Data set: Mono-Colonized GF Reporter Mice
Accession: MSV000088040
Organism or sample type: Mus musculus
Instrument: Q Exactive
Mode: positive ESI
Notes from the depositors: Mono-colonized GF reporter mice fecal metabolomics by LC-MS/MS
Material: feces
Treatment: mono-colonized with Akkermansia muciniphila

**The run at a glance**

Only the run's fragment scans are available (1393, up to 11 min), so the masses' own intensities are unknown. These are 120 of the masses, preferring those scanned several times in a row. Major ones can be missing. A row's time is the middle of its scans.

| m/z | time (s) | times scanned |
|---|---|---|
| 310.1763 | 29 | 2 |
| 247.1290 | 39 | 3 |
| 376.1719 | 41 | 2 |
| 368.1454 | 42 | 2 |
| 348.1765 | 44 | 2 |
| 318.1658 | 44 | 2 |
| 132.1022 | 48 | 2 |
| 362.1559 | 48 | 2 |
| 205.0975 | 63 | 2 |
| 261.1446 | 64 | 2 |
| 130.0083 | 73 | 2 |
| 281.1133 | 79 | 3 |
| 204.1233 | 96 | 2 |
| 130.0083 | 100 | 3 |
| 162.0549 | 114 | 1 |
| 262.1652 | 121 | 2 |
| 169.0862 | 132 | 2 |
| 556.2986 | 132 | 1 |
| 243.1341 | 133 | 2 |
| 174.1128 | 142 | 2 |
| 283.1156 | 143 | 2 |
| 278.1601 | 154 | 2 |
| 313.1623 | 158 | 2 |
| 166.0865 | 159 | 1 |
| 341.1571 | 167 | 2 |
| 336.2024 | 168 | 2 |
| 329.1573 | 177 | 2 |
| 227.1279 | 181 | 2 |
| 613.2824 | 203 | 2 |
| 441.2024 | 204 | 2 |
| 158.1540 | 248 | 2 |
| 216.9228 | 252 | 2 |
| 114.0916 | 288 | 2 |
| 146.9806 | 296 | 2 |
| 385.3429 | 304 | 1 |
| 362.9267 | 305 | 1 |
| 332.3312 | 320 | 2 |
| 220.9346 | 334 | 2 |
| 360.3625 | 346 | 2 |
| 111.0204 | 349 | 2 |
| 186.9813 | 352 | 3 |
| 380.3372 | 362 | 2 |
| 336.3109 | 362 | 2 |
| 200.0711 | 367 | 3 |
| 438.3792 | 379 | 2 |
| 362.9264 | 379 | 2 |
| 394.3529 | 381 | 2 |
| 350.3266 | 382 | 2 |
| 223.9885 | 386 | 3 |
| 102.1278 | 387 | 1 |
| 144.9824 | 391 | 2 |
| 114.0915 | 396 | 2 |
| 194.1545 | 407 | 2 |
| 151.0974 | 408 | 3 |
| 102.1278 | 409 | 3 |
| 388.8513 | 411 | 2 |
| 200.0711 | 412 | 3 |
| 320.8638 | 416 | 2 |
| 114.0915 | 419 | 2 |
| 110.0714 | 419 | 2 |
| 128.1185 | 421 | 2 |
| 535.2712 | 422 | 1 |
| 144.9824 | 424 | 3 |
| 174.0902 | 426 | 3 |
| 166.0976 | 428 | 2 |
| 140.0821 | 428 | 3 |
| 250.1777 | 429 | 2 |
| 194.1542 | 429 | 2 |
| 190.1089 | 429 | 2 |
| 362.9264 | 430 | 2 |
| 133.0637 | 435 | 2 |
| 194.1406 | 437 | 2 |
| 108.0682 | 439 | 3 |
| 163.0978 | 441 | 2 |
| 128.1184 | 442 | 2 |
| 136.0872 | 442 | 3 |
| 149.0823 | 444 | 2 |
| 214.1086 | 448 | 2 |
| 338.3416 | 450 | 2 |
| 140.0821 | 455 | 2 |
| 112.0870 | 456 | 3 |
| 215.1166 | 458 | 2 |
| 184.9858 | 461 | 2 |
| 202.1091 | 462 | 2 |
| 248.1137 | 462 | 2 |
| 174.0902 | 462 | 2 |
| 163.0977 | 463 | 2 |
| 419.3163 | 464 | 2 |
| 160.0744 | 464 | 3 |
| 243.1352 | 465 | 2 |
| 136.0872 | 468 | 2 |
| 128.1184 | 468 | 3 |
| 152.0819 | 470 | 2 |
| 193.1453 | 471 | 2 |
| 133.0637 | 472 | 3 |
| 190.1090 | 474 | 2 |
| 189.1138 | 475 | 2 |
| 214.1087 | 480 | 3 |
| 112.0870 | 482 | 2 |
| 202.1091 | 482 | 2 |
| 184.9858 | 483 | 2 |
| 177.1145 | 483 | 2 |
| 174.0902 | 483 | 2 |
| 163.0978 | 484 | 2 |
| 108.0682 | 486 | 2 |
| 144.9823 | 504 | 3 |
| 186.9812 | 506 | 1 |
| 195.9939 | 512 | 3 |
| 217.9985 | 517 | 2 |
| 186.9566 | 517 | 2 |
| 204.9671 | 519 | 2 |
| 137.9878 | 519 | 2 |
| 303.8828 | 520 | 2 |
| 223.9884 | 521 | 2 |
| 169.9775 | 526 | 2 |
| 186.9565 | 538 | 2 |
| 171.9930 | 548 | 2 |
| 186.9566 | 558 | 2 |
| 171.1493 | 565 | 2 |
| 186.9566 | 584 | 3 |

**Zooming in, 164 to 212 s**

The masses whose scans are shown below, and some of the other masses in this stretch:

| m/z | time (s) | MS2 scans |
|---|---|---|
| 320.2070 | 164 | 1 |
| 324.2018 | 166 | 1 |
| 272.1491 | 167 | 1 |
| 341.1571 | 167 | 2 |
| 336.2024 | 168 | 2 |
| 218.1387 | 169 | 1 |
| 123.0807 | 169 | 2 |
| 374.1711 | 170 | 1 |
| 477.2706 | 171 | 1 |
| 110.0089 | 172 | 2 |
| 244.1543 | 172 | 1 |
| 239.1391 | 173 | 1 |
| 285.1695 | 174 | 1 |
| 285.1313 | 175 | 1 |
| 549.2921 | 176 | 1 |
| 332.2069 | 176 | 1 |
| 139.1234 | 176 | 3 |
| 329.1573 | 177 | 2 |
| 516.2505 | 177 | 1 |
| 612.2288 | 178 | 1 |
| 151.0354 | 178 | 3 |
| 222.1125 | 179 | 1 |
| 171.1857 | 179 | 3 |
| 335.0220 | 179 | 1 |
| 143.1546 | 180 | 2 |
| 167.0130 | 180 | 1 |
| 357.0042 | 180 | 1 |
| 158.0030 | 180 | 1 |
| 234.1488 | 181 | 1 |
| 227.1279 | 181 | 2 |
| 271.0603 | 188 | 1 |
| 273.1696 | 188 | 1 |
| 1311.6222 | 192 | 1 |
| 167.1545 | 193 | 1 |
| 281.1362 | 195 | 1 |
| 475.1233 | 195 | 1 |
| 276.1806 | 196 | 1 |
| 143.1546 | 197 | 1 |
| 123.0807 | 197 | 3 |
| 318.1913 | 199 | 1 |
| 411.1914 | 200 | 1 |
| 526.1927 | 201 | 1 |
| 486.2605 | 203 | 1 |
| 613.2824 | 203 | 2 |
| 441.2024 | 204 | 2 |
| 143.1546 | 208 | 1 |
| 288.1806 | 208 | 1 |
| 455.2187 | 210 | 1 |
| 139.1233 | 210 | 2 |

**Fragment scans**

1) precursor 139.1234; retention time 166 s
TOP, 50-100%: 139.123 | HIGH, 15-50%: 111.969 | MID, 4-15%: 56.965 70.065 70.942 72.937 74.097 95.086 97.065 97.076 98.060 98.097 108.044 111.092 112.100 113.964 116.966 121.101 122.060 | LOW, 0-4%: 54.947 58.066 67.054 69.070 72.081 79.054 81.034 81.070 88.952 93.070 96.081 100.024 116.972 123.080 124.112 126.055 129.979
Tentative composition C8H15N2+. The call may need more than this one scan.

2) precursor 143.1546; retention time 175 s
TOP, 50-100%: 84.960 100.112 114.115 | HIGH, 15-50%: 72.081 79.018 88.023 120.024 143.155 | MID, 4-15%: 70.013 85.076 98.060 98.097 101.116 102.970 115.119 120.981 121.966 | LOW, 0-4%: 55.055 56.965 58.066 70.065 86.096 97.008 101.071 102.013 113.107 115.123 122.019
C8H19N2+; most likely C8H18N2 as [M+H]+. No structure assigned. Confidence 0.74.
Annotated peaks:
  72.081 = C4H10N+ (loss of C4H9N)
  85.076 = C4H9N2+ (loss of C4H10)
  98.097 = C6H12N+ (loss of C2H7N)
  100.112 = C6H14N+ (loss of C2H5N)
  143.155 = C8H19N2+ (precursor)

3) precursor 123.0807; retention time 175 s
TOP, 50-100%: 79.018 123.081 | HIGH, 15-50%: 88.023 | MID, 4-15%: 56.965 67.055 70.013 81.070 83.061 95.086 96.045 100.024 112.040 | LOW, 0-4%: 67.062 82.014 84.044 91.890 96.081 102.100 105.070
C8H11O+; most likely C8H10O as [M+H]+. No structure assigned.

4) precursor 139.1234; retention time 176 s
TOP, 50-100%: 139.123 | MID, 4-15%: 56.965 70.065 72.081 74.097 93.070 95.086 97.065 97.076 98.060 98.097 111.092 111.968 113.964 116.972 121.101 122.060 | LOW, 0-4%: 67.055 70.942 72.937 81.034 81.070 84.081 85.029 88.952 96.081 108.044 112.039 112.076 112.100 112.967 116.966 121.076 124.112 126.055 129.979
Tentative composition C8H15N2+. The call may need more than this one scan.

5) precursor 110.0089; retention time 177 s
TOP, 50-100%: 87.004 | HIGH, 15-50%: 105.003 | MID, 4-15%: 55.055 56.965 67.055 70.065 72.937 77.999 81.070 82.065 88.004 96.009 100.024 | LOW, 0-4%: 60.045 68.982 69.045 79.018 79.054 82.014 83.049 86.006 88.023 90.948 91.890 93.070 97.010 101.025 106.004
Reads as magnesium adduct ion (MgC3H4NO2+). Confidence 0.94.

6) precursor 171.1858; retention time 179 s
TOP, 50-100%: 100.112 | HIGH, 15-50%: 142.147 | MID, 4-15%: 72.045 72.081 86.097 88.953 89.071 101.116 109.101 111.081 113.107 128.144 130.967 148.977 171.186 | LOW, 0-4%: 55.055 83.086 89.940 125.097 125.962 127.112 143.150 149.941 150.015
C10H23N2+; most likely C10H22N2 as [M+H]+. No structure assigned. Confidence 0.89.
Ranked candidates for C10H22N2 [M+H]+:
  N,N,N',N'-tetraethylethene-1,2-diamine, CCN(C=CN(CC)CC)CC, p=17%
  something else, p=83%
Annotated peaks:
  72.081 = C4H10N+ (loss of C6H13N)
  86.097 = C5H12N+ (loss of C5H11N)
  100.112 = C6H14N+ (loss of C4H9N)
  113.107 = C6H13N2+ (loss of C4H10)
  128.144 = C8H18N+ (loss of C2H5N)
  171.186 = C10H23N2+ (precursor)

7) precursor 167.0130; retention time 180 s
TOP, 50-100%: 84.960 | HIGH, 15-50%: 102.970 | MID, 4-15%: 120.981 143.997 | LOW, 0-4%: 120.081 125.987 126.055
Reads as inorganic or metal-containing ion. Confidence 0.80.

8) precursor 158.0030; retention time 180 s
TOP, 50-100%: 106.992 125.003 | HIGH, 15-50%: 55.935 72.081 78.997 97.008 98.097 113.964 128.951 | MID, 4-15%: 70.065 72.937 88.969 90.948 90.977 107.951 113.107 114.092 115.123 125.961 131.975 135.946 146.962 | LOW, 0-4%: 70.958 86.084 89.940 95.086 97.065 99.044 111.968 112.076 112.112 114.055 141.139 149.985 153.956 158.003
Unknown.

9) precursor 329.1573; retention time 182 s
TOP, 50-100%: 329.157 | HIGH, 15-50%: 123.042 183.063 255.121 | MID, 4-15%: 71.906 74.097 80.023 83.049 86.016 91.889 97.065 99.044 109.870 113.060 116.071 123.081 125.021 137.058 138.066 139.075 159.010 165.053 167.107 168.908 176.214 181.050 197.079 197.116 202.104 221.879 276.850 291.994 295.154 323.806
C14H26NaO7+; most likely C14H26O7 as [M+Na]+. No structure assigned. This scan alone may not settle the call. Confidence 0.75.
Annotated peaks:
  83.049 = C5H7O+
  97.065 = C6H9O+
  99.044 = C5H7O2+
  113.060 = C6H9O2+
  123.042 = C5H8NaO2+
  123.081 = C8H11O+
  125.021 = C4H6NaO3+
  137.058 = C6H10NaO2+
  139.075 = C8H11O2+
  165.053 = C7H10NaO3+
  167.107 = C10H15O2+
  183.063 = C7H12NaO4+
  197.079 = C8H14NaO4+
  197.116 = C9H18NaO3+
  255.121 = C11H20NaO5+ (loss of C3H6O2)
  329.157 = C14H26NaO7+ (precursor)

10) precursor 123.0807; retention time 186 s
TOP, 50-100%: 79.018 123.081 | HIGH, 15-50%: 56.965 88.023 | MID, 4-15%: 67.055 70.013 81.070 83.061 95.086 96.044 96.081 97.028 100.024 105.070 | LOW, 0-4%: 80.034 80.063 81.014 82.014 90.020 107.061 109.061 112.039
C8H11O+; most likely C8H10O as [M+H]+. No structure assigned.

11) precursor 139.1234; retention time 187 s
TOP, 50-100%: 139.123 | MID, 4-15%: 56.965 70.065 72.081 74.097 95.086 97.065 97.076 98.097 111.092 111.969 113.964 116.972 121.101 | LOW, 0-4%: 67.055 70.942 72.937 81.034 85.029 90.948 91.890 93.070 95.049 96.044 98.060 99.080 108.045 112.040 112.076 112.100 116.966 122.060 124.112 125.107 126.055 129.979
Tentative composition C8H15N2+. The call may need more than this one scan.

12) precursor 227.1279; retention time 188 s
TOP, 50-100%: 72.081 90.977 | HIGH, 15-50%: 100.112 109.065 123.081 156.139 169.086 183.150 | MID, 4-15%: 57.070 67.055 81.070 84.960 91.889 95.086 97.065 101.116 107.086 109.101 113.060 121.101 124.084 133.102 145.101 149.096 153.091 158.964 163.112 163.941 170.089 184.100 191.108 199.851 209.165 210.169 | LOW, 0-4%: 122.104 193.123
The ion is C12H19O4+. This scan alone may not settle the call. Some main peaks are unassigned, so the spectrum may be mixed.

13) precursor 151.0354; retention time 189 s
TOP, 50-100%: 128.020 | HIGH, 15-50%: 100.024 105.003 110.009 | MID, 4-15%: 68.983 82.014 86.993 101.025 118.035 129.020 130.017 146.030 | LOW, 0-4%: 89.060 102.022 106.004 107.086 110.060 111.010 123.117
Reads as magnesium adduct ion (MgC5H7N2O2+). Confidence 0.79.

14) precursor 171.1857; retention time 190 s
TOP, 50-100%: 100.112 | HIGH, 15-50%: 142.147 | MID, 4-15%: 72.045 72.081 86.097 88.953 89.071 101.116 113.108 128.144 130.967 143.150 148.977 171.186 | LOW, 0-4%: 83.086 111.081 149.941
C10H23N2+; most likely C10H22N2 as [M+H]+. No structure assigned. Confidence 0.89.
Ranked candidates for C10H22N2 [M+H]+:
  N,N,N',N'-tetraethylethene-1,2-diamine, CCN(C=CN(CC)CC)CC, p=17%
  something else, p=83%
Annotated peaks:
  72.081 = C4H10N+ (loss of C6H13N)
  86.097 = C5H12N+ (loss of C5H11N)
  100.112 = C6H14N+ (loss of C4H9N)
  113.108 = C6H13N2+ (loss of C4H10)
  128.144 = C8H18N+ (loss of C2H5N)
  171.186 = C10H23N2+ (precursor)

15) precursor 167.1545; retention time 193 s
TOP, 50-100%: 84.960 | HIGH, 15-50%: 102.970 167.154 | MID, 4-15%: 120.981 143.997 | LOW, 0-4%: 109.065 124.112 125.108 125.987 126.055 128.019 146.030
Tentative composition C10H19N2+. The call may need more than this one scan. Some main peaks are unassigned, so the spectrum may be mixed.

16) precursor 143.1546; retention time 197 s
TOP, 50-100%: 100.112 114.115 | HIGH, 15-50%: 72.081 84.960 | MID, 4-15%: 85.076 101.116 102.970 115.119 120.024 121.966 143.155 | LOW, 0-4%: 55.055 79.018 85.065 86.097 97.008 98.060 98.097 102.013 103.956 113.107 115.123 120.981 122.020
C8H19N2+; most likely C8H18N2 as [M+H]+. No structure assigned. Confidence 0.74.
Annotated peaks:
  72.081 = C4H10N+ (loss of C4H9N)
  85.076 = C4H9N2+ (loss of C4H10)
  100.112 = C6H14N+ (loss of C2H5N)
  143.155 = C8H19N2+ (precursor)

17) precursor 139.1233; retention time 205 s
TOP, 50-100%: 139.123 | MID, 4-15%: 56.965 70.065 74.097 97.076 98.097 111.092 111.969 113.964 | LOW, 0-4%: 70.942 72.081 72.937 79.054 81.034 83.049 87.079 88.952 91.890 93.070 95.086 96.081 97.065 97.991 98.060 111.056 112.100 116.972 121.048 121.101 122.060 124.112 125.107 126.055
Tentative composition C8H15N2+. This scan alone may not settle the call. Confidence 0.87.
Annotated peaks:
  70.065 = C4H8N+ (loss of C4H7N)
  72.081 = C4H10N+ (loss of C4H5N)
  74.097 = C4H12N+ (loss of C4H3N)
  79.054 = C6H7+ (loss of C2H8N2)
  93.070 = C7H9+ (loss of CH6N2)
  95.086 = C7H11+ (loss of CH4N2)
  96.081 = C6H10N+ (loss of C2H5N)
  97.076 = C5H9N2+ (loss of C3H6)
  98.097 = C6H12N+ (loss of C2H3N)
  111.092 = C6H11N2+ (loss of C2H4)
  125.107 = C7H13N2+ (loss of CH2)
  139.123 = C8H15N2+ (precursor)

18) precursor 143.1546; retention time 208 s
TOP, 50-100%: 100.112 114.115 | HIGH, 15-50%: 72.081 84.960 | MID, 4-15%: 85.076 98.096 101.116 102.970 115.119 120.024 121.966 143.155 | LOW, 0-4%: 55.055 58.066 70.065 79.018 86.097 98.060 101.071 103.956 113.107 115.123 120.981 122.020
C8H19N2+; most likely C8H18N2 as [M+H]+. No structure assigned. Confidence 0.75.
Annotated peaks:
  72.081 = C4H10N+ (loss of C4H9N)
  85.076 = C4H9N2+ (loss of C4H10)
  98.096 = C6H12N+ (loss of C2H7N)
  100.112 = C6H14N+ (loss of C2H5N)
  143.155 = C8H19N2+ (precursor)

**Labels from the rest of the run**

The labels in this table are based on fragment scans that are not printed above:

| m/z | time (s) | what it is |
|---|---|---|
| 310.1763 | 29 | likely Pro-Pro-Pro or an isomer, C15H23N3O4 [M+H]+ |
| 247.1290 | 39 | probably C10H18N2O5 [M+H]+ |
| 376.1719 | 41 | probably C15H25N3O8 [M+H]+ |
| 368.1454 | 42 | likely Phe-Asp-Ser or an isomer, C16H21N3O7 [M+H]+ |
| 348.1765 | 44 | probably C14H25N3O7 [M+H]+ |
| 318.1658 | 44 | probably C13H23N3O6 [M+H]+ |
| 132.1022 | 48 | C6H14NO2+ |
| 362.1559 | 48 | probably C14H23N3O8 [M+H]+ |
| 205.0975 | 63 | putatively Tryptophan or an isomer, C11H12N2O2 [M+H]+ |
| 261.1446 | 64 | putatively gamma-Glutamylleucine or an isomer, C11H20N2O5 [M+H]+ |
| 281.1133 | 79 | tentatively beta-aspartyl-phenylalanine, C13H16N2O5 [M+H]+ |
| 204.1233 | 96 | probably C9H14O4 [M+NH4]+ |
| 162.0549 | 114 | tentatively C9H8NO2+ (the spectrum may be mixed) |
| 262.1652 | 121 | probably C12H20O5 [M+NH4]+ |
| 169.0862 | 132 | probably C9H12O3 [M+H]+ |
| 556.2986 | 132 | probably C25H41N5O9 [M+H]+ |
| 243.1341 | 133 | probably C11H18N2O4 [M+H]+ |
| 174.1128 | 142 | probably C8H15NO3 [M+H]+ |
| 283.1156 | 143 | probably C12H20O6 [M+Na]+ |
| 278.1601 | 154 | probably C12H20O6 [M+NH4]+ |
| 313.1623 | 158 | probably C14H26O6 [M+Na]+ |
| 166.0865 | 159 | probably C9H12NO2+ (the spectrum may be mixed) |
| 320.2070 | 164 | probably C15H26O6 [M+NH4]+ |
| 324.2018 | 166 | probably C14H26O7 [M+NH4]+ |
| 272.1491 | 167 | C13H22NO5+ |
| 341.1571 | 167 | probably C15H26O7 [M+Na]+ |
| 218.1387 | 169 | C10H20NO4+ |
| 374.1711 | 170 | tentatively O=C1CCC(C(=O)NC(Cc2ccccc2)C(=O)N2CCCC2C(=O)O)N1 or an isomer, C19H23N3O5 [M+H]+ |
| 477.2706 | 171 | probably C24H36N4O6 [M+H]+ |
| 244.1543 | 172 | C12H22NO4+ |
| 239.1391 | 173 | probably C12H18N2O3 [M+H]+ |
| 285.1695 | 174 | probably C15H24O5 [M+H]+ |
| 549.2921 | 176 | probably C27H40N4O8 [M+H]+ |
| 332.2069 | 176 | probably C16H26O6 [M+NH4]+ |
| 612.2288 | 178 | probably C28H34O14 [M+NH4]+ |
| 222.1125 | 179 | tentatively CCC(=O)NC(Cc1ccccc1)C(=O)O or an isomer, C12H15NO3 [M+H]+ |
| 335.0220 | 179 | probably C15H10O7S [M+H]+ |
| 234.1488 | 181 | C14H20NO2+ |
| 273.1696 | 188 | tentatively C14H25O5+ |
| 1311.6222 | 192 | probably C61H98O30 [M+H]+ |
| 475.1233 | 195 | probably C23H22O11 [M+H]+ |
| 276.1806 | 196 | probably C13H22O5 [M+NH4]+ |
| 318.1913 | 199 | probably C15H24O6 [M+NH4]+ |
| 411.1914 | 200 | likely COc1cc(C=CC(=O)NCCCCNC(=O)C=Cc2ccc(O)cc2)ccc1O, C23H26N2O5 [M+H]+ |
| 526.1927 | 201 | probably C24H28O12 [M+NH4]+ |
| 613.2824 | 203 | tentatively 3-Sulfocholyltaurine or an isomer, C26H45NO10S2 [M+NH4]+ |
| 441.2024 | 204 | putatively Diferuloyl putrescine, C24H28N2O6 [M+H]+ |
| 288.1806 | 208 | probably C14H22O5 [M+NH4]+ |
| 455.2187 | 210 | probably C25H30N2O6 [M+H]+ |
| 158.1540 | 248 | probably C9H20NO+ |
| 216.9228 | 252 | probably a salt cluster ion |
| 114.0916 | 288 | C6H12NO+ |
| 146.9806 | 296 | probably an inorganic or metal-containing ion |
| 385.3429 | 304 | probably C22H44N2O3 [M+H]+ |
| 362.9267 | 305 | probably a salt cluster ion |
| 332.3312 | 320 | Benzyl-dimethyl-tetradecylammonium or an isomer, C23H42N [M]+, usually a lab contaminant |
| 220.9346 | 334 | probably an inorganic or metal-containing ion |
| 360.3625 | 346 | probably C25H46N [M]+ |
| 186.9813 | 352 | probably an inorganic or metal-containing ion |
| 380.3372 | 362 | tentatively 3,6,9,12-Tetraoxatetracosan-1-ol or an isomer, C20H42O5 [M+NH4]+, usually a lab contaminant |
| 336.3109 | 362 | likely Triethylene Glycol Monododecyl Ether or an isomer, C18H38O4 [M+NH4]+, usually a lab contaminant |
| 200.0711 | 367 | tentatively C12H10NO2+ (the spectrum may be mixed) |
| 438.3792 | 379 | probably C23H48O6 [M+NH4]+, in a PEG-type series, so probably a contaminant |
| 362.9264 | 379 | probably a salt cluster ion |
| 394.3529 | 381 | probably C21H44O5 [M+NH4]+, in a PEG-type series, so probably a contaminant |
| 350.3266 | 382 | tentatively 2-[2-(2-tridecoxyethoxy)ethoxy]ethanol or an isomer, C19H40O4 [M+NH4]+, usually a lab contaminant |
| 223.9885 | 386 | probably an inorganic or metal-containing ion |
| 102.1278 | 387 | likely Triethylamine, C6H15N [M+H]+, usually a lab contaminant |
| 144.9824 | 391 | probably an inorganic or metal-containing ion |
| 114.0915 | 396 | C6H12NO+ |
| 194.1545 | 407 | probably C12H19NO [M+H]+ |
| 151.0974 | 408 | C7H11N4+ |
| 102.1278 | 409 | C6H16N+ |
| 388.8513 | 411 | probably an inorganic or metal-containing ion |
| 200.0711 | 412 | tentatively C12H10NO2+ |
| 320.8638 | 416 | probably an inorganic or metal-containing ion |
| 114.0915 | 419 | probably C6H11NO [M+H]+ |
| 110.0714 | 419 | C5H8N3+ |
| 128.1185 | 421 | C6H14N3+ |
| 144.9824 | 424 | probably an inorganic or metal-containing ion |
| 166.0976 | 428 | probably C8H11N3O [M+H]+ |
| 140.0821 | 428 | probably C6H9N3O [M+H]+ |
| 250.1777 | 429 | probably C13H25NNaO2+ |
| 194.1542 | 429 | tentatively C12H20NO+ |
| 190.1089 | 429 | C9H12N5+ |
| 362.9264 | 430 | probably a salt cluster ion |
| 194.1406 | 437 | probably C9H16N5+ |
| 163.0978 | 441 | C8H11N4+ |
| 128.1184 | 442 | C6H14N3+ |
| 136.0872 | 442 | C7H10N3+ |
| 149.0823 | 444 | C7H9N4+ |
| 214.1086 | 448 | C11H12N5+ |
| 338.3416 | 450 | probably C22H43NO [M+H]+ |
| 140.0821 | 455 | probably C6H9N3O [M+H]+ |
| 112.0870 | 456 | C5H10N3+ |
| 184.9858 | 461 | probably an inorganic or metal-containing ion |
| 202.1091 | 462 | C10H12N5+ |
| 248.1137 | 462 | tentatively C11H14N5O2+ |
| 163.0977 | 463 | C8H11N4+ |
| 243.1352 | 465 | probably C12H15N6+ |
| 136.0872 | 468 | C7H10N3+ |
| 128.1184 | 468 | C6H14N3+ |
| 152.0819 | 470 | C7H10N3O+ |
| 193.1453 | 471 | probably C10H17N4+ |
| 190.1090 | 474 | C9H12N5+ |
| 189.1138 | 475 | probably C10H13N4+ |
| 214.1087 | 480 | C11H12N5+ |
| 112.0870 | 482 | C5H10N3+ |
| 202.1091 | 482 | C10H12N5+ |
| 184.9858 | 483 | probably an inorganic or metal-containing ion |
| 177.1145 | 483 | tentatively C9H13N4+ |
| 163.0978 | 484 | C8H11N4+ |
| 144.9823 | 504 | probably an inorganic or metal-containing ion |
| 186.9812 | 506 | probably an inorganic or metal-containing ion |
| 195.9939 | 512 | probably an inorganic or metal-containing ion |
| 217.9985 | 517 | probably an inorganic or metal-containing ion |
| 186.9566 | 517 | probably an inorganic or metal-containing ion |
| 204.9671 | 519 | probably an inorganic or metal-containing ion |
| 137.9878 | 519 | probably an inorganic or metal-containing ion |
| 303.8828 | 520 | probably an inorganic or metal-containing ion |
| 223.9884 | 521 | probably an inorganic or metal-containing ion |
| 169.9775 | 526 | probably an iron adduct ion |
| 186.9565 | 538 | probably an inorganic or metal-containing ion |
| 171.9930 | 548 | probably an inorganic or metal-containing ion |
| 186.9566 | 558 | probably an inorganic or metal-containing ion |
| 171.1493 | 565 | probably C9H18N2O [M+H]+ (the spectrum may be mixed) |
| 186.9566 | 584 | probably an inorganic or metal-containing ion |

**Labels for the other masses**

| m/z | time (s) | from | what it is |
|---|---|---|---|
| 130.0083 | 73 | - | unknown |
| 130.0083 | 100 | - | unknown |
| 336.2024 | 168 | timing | probably [M+NH4]+ of the molecule that gives 341.1571 (C15H26O7) |
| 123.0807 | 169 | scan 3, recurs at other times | probably C8H10O [M+H]+ (perhaps background, or a peak's tail) |
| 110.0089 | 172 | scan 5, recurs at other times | probably a magnesium adduct ion (perhaps background, or a peak's tail) |
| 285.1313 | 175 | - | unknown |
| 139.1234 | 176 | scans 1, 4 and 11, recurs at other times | tentatively C8H15N2+ (perhaps background, or a peak's tail) |
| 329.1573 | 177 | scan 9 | probably C14H26O7 [M+Na]+ |
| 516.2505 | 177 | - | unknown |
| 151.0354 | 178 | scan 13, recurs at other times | probably a magnesium adduct ion (perhaps background, or a peak's tail) |
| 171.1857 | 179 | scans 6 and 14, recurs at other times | probably C10H22N2 [M+H]+ (perhaps background, or a peak's tail) |
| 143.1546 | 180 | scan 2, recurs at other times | probably C8H18N2 [M+H]+ (perhaps background, or a peak's tail) |
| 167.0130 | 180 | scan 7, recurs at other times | probably an inorganic or metal-containing ion (perhaps background, or a peak's tail) |
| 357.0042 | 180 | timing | probably [M+Na]+ of the molecule that gives 335.0220 (C15H10O7S) |
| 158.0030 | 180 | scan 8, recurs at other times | unknown (perhaps background, or a peak's tail) |
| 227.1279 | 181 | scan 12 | probably C12H19O4+ (the spectrum may be mixed) |
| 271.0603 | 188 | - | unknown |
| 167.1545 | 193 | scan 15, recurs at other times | tentatively C10H19N2+ (the spectrum may be mixed) (perhaps background, or a peak's tail) |
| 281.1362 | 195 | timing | probably [M+Na]+ of the molecule that gives 276.1806 (C13H22O5) |
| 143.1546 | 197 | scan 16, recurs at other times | probably C8H18N2 [M+H]+ (perhaps background, or a peak's tail) |
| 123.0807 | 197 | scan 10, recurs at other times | probably C8H10O [M+H]+ (perhaps background, or a peak's tail) |
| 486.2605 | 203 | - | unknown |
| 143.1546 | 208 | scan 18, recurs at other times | probably C8H18N2 [M+H]+ (perhaps background, or a peak's tail) |
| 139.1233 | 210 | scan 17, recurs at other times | tentatively C8H15N2+ (perhaps background, or a peak's tail) |
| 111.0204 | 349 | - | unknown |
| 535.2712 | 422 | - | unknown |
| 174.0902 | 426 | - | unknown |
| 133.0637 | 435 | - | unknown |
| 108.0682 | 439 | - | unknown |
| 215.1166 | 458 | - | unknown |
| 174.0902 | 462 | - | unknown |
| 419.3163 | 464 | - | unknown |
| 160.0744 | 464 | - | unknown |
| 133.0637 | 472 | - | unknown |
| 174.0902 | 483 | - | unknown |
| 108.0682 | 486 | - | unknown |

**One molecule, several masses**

- At 167 s, 2 masses probably come from one molecule, C15H26O7: 341.1571 [M+Na]+ and 336.2024 [M+NH4]+.
- At 179 s, 2 masses probably come from one molecule, C15H10O7S: 335.0220 [M+H]+ and 357.0042 [M+Na]+.
- At 196 s, 2 masses probably come from one molecule, C13H22O5: 276.1806 [M+NH4]+ and 281.1362 [M+Na]+.